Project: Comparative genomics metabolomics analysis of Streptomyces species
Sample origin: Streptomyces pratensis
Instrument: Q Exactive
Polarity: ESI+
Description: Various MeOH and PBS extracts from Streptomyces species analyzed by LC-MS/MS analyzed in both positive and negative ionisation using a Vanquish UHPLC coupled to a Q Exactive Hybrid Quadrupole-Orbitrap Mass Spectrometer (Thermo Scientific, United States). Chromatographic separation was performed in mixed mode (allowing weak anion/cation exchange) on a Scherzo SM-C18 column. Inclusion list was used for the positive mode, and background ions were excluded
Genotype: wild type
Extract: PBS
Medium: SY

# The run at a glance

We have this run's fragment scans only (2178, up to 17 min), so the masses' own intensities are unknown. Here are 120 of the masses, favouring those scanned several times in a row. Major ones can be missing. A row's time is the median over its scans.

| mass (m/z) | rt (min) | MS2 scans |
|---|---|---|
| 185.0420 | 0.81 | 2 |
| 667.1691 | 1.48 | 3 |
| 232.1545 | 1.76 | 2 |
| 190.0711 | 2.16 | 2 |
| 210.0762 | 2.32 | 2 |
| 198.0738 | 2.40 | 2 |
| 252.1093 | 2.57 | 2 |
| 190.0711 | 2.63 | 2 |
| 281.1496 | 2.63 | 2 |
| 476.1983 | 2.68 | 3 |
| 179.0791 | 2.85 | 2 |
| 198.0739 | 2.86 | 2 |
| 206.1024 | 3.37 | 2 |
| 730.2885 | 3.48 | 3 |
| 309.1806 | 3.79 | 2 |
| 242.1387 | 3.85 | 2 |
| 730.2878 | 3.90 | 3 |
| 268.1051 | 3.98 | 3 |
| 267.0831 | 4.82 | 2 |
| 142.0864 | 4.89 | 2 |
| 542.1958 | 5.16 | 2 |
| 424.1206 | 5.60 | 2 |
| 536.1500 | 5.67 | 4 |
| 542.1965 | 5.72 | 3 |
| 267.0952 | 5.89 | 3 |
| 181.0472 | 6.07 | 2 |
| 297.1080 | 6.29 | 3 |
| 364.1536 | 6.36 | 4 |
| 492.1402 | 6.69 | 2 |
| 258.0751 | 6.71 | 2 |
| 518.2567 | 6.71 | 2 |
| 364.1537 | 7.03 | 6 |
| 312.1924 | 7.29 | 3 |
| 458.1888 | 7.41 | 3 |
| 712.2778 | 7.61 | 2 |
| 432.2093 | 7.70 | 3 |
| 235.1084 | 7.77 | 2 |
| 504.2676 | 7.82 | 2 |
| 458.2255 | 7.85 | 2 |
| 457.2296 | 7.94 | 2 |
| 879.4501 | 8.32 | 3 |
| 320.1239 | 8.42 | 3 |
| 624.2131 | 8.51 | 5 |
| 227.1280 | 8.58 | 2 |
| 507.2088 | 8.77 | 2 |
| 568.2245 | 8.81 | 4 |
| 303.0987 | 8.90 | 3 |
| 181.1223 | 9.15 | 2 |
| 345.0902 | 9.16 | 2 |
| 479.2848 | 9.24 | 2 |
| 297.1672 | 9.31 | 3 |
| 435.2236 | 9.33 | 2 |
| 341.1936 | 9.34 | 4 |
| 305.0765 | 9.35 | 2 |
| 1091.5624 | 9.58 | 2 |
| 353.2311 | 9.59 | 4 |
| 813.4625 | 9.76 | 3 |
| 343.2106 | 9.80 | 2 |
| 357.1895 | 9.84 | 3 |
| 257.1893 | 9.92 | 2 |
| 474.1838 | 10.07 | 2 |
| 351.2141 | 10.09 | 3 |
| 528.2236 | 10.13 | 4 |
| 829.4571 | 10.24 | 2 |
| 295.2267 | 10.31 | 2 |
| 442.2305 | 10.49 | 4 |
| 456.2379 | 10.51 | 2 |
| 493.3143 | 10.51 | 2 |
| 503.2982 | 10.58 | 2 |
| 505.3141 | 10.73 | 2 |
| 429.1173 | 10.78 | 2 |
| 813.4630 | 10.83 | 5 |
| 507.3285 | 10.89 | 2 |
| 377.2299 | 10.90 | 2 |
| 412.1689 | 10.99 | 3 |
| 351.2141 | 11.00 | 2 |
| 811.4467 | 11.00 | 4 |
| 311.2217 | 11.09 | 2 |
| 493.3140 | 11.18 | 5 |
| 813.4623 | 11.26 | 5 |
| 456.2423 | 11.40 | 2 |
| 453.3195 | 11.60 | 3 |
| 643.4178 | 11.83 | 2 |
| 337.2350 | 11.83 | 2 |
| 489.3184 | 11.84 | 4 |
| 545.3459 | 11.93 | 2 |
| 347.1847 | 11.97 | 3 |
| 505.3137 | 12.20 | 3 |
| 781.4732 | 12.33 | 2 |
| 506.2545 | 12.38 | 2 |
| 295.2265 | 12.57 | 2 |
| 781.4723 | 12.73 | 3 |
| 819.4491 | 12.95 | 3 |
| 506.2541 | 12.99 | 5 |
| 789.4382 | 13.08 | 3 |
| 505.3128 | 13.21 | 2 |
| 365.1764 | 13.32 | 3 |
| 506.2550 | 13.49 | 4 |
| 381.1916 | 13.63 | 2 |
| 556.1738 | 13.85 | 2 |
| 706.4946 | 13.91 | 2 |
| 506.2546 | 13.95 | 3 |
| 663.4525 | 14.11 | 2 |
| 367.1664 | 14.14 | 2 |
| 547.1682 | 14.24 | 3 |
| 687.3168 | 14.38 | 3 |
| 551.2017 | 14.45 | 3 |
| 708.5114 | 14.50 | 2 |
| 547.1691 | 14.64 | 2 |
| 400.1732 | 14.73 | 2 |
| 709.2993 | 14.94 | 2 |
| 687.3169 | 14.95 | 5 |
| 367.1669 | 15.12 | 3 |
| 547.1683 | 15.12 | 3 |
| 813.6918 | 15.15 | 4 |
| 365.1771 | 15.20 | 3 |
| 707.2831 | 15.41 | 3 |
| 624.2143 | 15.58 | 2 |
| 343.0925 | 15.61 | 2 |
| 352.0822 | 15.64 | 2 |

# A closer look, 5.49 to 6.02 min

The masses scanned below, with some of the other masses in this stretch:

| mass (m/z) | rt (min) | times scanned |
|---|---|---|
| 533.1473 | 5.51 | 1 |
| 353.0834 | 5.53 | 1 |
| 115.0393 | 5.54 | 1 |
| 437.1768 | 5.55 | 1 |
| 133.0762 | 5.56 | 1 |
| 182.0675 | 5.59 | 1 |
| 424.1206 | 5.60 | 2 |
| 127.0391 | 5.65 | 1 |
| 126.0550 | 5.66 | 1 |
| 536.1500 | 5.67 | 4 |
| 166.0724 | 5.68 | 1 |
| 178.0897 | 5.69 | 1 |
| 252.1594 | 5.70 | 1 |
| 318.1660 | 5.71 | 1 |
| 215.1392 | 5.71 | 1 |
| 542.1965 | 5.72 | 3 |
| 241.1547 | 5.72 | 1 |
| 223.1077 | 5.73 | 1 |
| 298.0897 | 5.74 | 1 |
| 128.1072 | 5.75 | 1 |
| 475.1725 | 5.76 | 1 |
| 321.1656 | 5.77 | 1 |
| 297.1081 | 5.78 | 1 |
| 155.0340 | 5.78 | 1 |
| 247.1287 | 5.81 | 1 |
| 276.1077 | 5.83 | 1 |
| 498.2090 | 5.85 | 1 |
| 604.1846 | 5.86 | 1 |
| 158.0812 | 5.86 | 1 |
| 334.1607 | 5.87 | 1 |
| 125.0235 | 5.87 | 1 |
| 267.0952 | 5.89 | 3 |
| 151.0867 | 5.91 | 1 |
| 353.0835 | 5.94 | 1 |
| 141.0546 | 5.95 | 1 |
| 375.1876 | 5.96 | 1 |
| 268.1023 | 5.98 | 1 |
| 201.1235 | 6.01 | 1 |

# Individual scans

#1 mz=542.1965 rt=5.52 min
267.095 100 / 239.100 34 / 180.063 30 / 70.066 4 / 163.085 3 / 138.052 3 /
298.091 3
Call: C25H26F2N7O5+ fits the precursor's mass; [M+H]+ of C25H25F2N7O5. Structure not assigned.

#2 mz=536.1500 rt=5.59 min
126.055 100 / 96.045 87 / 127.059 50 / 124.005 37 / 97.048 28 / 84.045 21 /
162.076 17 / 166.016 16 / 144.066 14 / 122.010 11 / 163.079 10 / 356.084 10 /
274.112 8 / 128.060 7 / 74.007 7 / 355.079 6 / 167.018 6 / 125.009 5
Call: Low-mass fragments fit 144.066 C6H10NO3+, 126.055 C6H8NO2+, 96.045 C5H6NO+, 84.045 C4H6NO+. Formula: undetermined. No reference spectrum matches.

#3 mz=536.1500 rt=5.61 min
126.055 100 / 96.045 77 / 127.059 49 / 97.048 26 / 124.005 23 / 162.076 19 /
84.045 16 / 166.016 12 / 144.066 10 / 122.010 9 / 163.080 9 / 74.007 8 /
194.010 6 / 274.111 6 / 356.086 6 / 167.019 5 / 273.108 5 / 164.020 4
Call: Low-mass fragments fit 162.076 C6H12NO4+, 144.066 C6H10NO3+, 126.055 C6H8NO2+, 96.045 C5H6NO+, 84.045 C4H6NO+. Formula: undetermined. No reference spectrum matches.

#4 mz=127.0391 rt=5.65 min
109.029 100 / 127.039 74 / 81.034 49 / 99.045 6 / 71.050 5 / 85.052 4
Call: Assigned product ions: 109.029 C6H5O2+, 99.045 C5H7O2+, 81.034 C5H5O+, 71.050 C4H7O+. Ion formula C6H7O3+; adduct and structure open. (p = 1.00)

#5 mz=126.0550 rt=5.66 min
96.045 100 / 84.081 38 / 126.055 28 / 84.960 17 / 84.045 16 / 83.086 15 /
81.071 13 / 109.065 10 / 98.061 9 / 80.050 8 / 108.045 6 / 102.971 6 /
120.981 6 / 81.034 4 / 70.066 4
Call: Assigned product ions: 98.061 C5H8NO+, 96.045 C5H6NO+, 84.045 C4H6NO+. Ion formula C6H8NO2+; adduct and structure open. Possibly formed in the source. (p = 0.99)

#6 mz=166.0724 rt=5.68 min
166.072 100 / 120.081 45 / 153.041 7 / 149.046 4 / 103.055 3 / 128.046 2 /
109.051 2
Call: Assigned ions: 149.046 C6H5N4O+, 109.051 C4H5N4+. Best ion formula, uncertain: C6H8N5O+.

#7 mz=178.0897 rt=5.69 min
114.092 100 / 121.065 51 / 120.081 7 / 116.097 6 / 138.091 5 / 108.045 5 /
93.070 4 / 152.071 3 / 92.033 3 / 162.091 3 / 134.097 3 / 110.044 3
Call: Best ion formula, uncertain: C7H16NO2S+. This spectrum alone may not be enough to confirm it. (p = 0.84)

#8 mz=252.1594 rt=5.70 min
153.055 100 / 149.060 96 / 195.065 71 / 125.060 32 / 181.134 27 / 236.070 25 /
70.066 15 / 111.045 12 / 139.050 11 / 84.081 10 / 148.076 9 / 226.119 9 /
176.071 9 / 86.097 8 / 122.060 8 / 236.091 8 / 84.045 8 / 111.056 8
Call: Fragment formulas: 153.055 C8H9O3+, 149.060 C9H9O2+, 125.060 C7H9O2+, 70.066 C4H8N+. Best ion formula, uncertain: C14H22NO3+. (p = 0.90)

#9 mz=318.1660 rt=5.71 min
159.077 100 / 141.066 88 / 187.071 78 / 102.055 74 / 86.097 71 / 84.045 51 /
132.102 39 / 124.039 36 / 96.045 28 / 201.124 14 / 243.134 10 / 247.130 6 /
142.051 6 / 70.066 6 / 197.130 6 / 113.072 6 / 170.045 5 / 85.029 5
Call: Fragments: 159.077 C6H11N2O3+, 141.066 C6H9N2O2+. Likely formula C13H23N3O6 ([M+H]+, ion C13H24N3O6+). (p = 0.97).
Structure candidates for C13H23N3O6 [M+H]+, most likely first:
Glu-Gly-Ile, CCC(C)C(NC(=O)CNC(=O)C(N)CCC(=O)O)C(=O)O 0.09
Glu-Gly-Leu, CC(C)CC(NC(=O)CNC(=O)C(N)CCC(=O)O)C(=O)O 0.04
Gly-Glu-Ile, CCC(C)C(NC(=O)C(CCC(=O)O)NC(=O)CN)C(=O)O 0.04
Gly-Glu-Leu, CC(C)CC(NC(=O)C(CCC(=O)O)NC(=O)CN)C(=O)O 0.03
other 0.80

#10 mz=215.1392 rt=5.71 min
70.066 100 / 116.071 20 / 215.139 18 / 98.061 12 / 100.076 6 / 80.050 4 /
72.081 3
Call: [M+H]+ of C10H18N2O3; a weak lead is H-Pro-Val-OH, CC(C)C(NC(=O)C1CCCN1)C(=O)O or something close to it. (p = 0.53).
Structure candidates for C10H18N2O3 [M+H]+, most likely first:
H-Pro-Val-OH, CC(C)C(NC(=O)C1CCCN1)C(=O)O 0.38
other 0.62

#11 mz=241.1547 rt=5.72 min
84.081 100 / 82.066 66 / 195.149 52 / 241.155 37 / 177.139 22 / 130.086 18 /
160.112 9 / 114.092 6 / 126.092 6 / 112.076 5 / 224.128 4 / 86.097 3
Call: Fragment formulas: 195.149 C11H19N2O+, 177.139 C11H17N2+, 84.081 C5H10N+, 82.066 C5H8N+. Likely formula C12H20N2O3 ([M+H]+, ion C12H21N2O3+). (p = 0.87).
Structure candidates for C12H20N2O3 [M+H]+, most likely first:
CCC(C)C(NC(=O)C1CCC=CN1)C(=O)O (in silico) 0.13
CCC(C)C(NC(=O)C1NC=CC1C)C(=O)O (in silico) 0.03
other 0.84

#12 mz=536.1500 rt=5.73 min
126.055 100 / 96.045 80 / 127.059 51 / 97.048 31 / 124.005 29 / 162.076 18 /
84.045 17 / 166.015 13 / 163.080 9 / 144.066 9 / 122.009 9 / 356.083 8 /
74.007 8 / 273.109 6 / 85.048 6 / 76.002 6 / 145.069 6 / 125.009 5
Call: Low-mass fragments fit 162.076 C6H12NO4+, 144.066 C6H10NO3+, 126.055 C6H8NO2+, 96.045 C5H6NO+, 84.045 C4H6NO+. Formula: undetermined. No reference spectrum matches.

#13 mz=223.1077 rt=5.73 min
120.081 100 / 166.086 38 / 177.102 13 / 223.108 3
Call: Fragment formulas: 166.086 C9H12NO2+, 120.081 C8H10N+. C11H14N2O3, seen as [M+H]+. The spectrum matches Glycyl-L-phenylalanine, NCC(=O)NC(Cc1ccccc1)C(=O)O (MSI level 2).

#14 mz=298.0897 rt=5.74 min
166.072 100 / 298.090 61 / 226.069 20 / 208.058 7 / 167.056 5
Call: Ion formula C11H17NNaO7+; adduct and structure open. This ion alone may not settle the call.

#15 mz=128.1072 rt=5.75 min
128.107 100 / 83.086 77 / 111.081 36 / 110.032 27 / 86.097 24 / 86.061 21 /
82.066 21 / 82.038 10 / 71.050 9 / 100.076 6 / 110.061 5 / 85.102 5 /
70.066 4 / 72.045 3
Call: Precursor loses NH3 to 111.081, C2H2O to 86.097, C3H6 to 86.061, CH3NO to 83.086. Fragment formulas: 111.081 C7H11O+, 83.086 C6H11+. Likely formula C7H13NO ([M+H]+, ion C7H14NO+). (p = 0.77)

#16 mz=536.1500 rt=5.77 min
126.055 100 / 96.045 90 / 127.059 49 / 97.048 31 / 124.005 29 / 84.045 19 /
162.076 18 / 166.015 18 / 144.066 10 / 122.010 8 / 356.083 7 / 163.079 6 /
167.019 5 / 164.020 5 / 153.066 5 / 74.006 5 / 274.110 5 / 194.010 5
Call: Low-mass fragments fit 144.066 C6H10NO3+, 126.055 C6H8NO2+, 96.045 C5H6NO+, 84.045 C4H6NO+. Formula: undetermined. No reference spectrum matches.

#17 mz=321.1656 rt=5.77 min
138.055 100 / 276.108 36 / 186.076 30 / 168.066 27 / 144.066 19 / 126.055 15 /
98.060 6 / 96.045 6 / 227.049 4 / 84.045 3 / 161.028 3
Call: Assigned product ions: 276.108 C11H18NO7+, 186.076 C8H12NO4+, 138.055 C7H8NO2+. Ion formula C13H25N2O7+; adduct and structure open. (p = 1.00)

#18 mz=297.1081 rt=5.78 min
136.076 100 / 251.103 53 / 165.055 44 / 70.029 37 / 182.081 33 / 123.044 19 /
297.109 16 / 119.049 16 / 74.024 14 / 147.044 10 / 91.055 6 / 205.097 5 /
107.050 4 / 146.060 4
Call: Precursor loses CH2O2 to 251.103. Fragments: 251.103 C12H15N2O4+, 165.055 C9H9O3+, 136.076 C8H10NO+, 70.029 C3H4NO+. [M+H]+ of C13H16N2O6; best candidate, uncertain: NC(CC(=O)NC(Cc1ccc(O)cc1)C(=O)O)C(=O)O. (p = 0.62).
Structure candidates for C13H16N2O6 [M+H]+, most likely first:
NC(CC(=O)NC(Cc1ccc(O)cc1)C(=O)O)C(=O)O 0.62
Aspartyltyrosine, NC(CC(=O)O)C(=O)NC(Cc1ccc(O)cc1)C(=O)O 0.09
other 0.29

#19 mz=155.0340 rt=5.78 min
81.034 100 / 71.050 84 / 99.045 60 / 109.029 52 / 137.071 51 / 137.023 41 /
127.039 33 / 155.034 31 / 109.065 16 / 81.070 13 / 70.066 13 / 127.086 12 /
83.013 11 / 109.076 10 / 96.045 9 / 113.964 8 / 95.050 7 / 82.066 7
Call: Precursor loses H2O to 137.023, CO to 127.039, CH2O2 to 109.029, C2H2O3 to 81.034. Low-mass fragments fit 127.039 C6H7O3+, 109.029 C6H5O2+, 99.045 C5H7O2+, 81.034 C5H5O+, 71.050 C4H7O+. Formula: undetermined. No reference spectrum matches.

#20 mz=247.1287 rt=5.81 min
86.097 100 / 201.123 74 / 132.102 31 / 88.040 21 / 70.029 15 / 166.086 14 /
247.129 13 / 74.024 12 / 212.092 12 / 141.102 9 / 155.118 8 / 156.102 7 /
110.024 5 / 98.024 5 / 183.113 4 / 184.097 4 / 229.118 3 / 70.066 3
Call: Fragment formulas: 201.123 C9H17N2O3+, 132.102 C6H14NO2+, 88.040 C3H6NO2+, 86.097 C5H12N+. Ion formula C10H19N2O5+; adduct and structure open. (p = 1.00)

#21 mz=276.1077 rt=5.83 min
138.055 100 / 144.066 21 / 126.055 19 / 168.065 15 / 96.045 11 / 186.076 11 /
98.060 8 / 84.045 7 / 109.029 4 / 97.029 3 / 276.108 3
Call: Peaks explained: 144.066 C6H10NO3+, 138.055 C7H8NO2+. Ion formula C11H18NO7+; adduct and structure open. (p = 1.00) Class: Organooxygen compounds.

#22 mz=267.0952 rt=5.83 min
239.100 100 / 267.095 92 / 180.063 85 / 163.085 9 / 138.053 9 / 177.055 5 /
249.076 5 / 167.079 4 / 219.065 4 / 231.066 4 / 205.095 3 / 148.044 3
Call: Ion formula C10H16N2NaO5+; adduct and structure open. This ion alone may not settle the call. (p = 0.97)

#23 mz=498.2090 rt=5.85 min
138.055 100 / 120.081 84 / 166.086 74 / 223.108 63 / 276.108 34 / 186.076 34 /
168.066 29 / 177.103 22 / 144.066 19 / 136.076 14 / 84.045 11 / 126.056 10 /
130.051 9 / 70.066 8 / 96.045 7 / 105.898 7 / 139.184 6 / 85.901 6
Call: Assigned product ions: 223.108 C11H15N2O3+, 166.086 C9H12NO2+, 138.055 C7H8NO2+, 120.081 C8H10N+. Likely formula C22H31N3O10 ([M+H]+, ion C22H32N3O10+). (p = 0.99) Class: Carboxylic acids and derivatives.

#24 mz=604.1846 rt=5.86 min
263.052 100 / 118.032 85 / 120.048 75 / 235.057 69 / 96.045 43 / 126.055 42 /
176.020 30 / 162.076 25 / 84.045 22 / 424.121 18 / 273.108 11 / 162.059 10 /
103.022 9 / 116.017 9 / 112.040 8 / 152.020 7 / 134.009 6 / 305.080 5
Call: Precursor loses C6H12O6 to 424.121. Low-mass fragments fit 162.076 C6H12NO4+, 126.055 C6H8NO2+, 112.040 C5H6NO2+, 96.045 C5H6NO+, 84.045 C4H6NO+. Formula: undetermined. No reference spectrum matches.

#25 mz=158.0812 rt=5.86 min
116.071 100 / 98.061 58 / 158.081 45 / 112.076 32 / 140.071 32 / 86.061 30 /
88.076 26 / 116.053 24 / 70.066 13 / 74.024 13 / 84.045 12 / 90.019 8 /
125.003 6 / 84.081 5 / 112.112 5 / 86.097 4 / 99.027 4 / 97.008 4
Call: Fragment formulas: 116.071 C5H10NO2+, 98.061 C5H8NO+. Likely formula C7H11NO3 ([M+H]+, ion C7H12NO3+). (p = 0.73)

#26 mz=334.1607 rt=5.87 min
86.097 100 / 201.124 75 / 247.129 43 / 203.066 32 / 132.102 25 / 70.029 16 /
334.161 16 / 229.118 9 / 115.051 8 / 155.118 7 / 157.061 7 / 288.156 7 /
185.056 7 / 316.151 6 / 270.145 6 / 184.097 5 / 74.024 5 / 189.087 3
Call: Fragment formulas: 247.129 C10H19N2O5+, 203.066 C7H11N2O5+, 201.124 C9H17N2O3+, 132.102 C6H14NO2+, 86.097 C5H12N+, 70.029 C3H4NO+. [M+H]+ of C13H23N3O7; a weak lead is Ser-Asp-Ile, CCC(C)C(NC(=O)C(CC(=O)O)NC(=O)C(N)CO)C(=O)O or something close to it. (p = 0.50). Class: Polypeptides.
Structure candidates for C13H23N3O7 [M+H]+, most likely first:
Ser-Asp-Ile, CCC(C)C(NC(=O)C(CC(=O)O)NC(=O)C(N)CO)C(=O)O 0.05
Ser-Asp-Leu, CC(C)CC(NC(=O)C(CC(=O)O)NC(=O)C(N)CO)C(=O)O 0.05
other 0.90

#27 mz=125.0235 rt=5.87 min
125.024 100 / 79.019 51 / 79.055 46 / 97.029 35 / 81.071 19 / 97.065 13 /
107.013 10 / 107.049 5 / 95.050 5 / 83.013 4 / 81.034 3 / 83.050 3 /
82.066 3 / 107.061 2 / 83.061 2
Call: Precursor loses H2O to 107.013, CO to 97.029, CH2O2 to 79.019. Peaks explained: 97.029 C5H5O2+, 83.013 C4H3O2+, 81.034 C5H5O+, 79.019 C5H3O+. Likely formula C6H4O3 ([M+H]+, ion C6H5O3+). (p = 0.71).
Structure candidates for C6H4O3 [M+H]+, most likely first:
2,5-Furandicarboxaldehyde, O=Cc1ccc(C=O)o1 0.12
6-oxopyran-3-carbaldehyde, O=Cc1ccc(=O)oc1 0.04
2-(5-oxofuran-2-ylidene)acetaldehyde, O=CC=C1C=CC(=O)O1 0.04
7,8-dioxabicyclo[4.2.0]octa-1,3,5-trien-2-ol, Oc1cccc2ooc12 0.03
other 0.77

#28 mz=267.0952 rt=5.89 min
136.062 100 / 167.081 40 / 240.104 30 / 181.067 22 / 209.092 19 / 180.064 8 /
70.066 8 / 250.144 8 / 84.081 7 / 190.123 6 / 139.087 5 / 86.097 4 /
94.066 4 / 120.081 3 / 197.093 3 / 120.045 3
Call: Likely formula C10H16N2O5 ([M+Na]+, ion C10H16N2NaO5+). This ion alone may not settle the call. (p = 0.91)

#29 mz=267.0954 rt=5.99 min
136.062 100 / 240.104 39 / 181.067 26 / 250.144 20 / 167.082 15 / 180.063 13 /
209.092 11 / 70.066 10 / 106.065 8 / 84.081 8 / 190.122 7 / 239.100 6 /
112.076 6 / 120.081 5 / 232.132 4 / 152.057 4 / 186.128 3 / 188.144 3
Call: Likely formula C10H16N2O5 ([M+Na]+, ion C10H16N2NaO5+). This ion alone may not settle the call. (p = 0.91)

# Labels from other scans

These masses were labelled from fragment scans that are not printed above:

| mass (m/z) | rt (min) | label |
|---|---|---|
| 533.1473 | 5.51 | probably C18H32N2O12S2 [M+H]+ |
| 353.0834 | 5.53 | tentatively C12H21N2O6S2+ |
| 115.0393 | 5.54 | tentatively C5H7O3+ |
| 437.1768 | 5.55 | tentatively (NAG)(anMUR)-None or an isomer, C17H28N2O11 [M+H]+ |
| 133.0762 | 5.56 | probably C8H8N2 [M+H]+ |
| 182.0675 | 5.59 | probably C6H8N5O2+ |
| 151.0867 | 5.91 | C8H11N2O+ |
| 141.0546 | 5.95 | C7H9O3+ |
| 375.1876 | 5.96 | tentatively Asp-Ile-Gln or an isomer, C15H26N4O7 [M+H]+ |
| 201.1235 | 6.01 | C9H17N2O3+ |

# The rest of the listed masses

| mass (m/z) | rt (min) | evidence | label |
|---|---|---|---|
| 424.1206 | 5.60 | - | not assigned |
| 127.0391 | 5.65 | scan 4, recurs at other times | C6H7O3+ (perhaps background, or a peak's tail) |
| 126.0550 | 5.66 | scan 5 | C6H8NO2+ |
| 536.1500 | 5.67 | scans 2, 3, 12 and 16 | not assigned |
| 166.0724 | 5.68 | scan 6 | tentatively C6H8N5O+ |
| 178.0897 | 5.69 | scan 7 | tentatively C7H16NO2S+ |
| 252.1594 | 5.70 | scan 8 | tentatively C14H22NO3+ |
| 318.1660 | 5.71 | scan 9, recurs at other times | probably C13H23N3O6 [M+H]+ (perhaps background, or a peak's tail) |
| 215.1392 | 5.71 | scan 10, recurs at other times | tentatively H-Pro-Val-OH or an isomer, C10H18N2O3 [M+H]+ (perhaps background, or a peak's tail) |
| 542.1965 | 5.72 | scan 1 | probably C25H25F2N7O5 [M+H]+ |
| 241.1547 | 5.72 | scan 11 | probably C12H20N2O3 [M+H]+ |
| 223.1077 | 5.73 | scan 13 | putatively Glycyl-L-phenylalanine, C11H14N2O3 [M+H]+ |
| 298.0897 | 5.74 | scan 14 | probably C11H17NNaO7+ |
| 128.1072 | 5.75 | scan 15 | probably C7H13NO [M+H]+ |
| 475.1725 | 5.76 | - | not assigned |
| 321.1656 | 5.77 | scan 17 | C13H25N2O7+ |
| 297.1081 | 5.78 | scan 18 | tentatively NC(CC(=O)NC(Cc1ccc(O)cc1)C(=O)O)C(=O)O, C13H16N2O6 [M+H]+ |
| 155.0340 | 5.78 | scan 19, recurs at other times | not assigned (perhaps background, or a peak's tail) |
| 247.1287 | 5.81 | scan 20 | C10H19N2O5+ |
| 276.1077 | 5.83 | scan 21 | C11H18NO7+ |
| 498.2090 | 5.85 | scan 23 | probably C22H31N3O10 [M+H]+ |
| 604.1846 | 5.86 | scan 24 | not assigned |
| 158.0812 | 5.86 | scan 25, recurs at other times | probably C7H11NO3 [M+H]+ (perhaps background, or a peak's tail) |
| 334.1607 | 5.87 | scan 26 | tentatively Ser-Asp-Ile or an isomer, C13H23N3O7 [M+H]+ |
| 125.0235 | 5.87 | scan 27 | probably C6H4O3 [M+H]+ |
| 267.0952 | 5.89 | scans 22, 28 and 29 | probably C10H16N2O5 [M+Na]+ |
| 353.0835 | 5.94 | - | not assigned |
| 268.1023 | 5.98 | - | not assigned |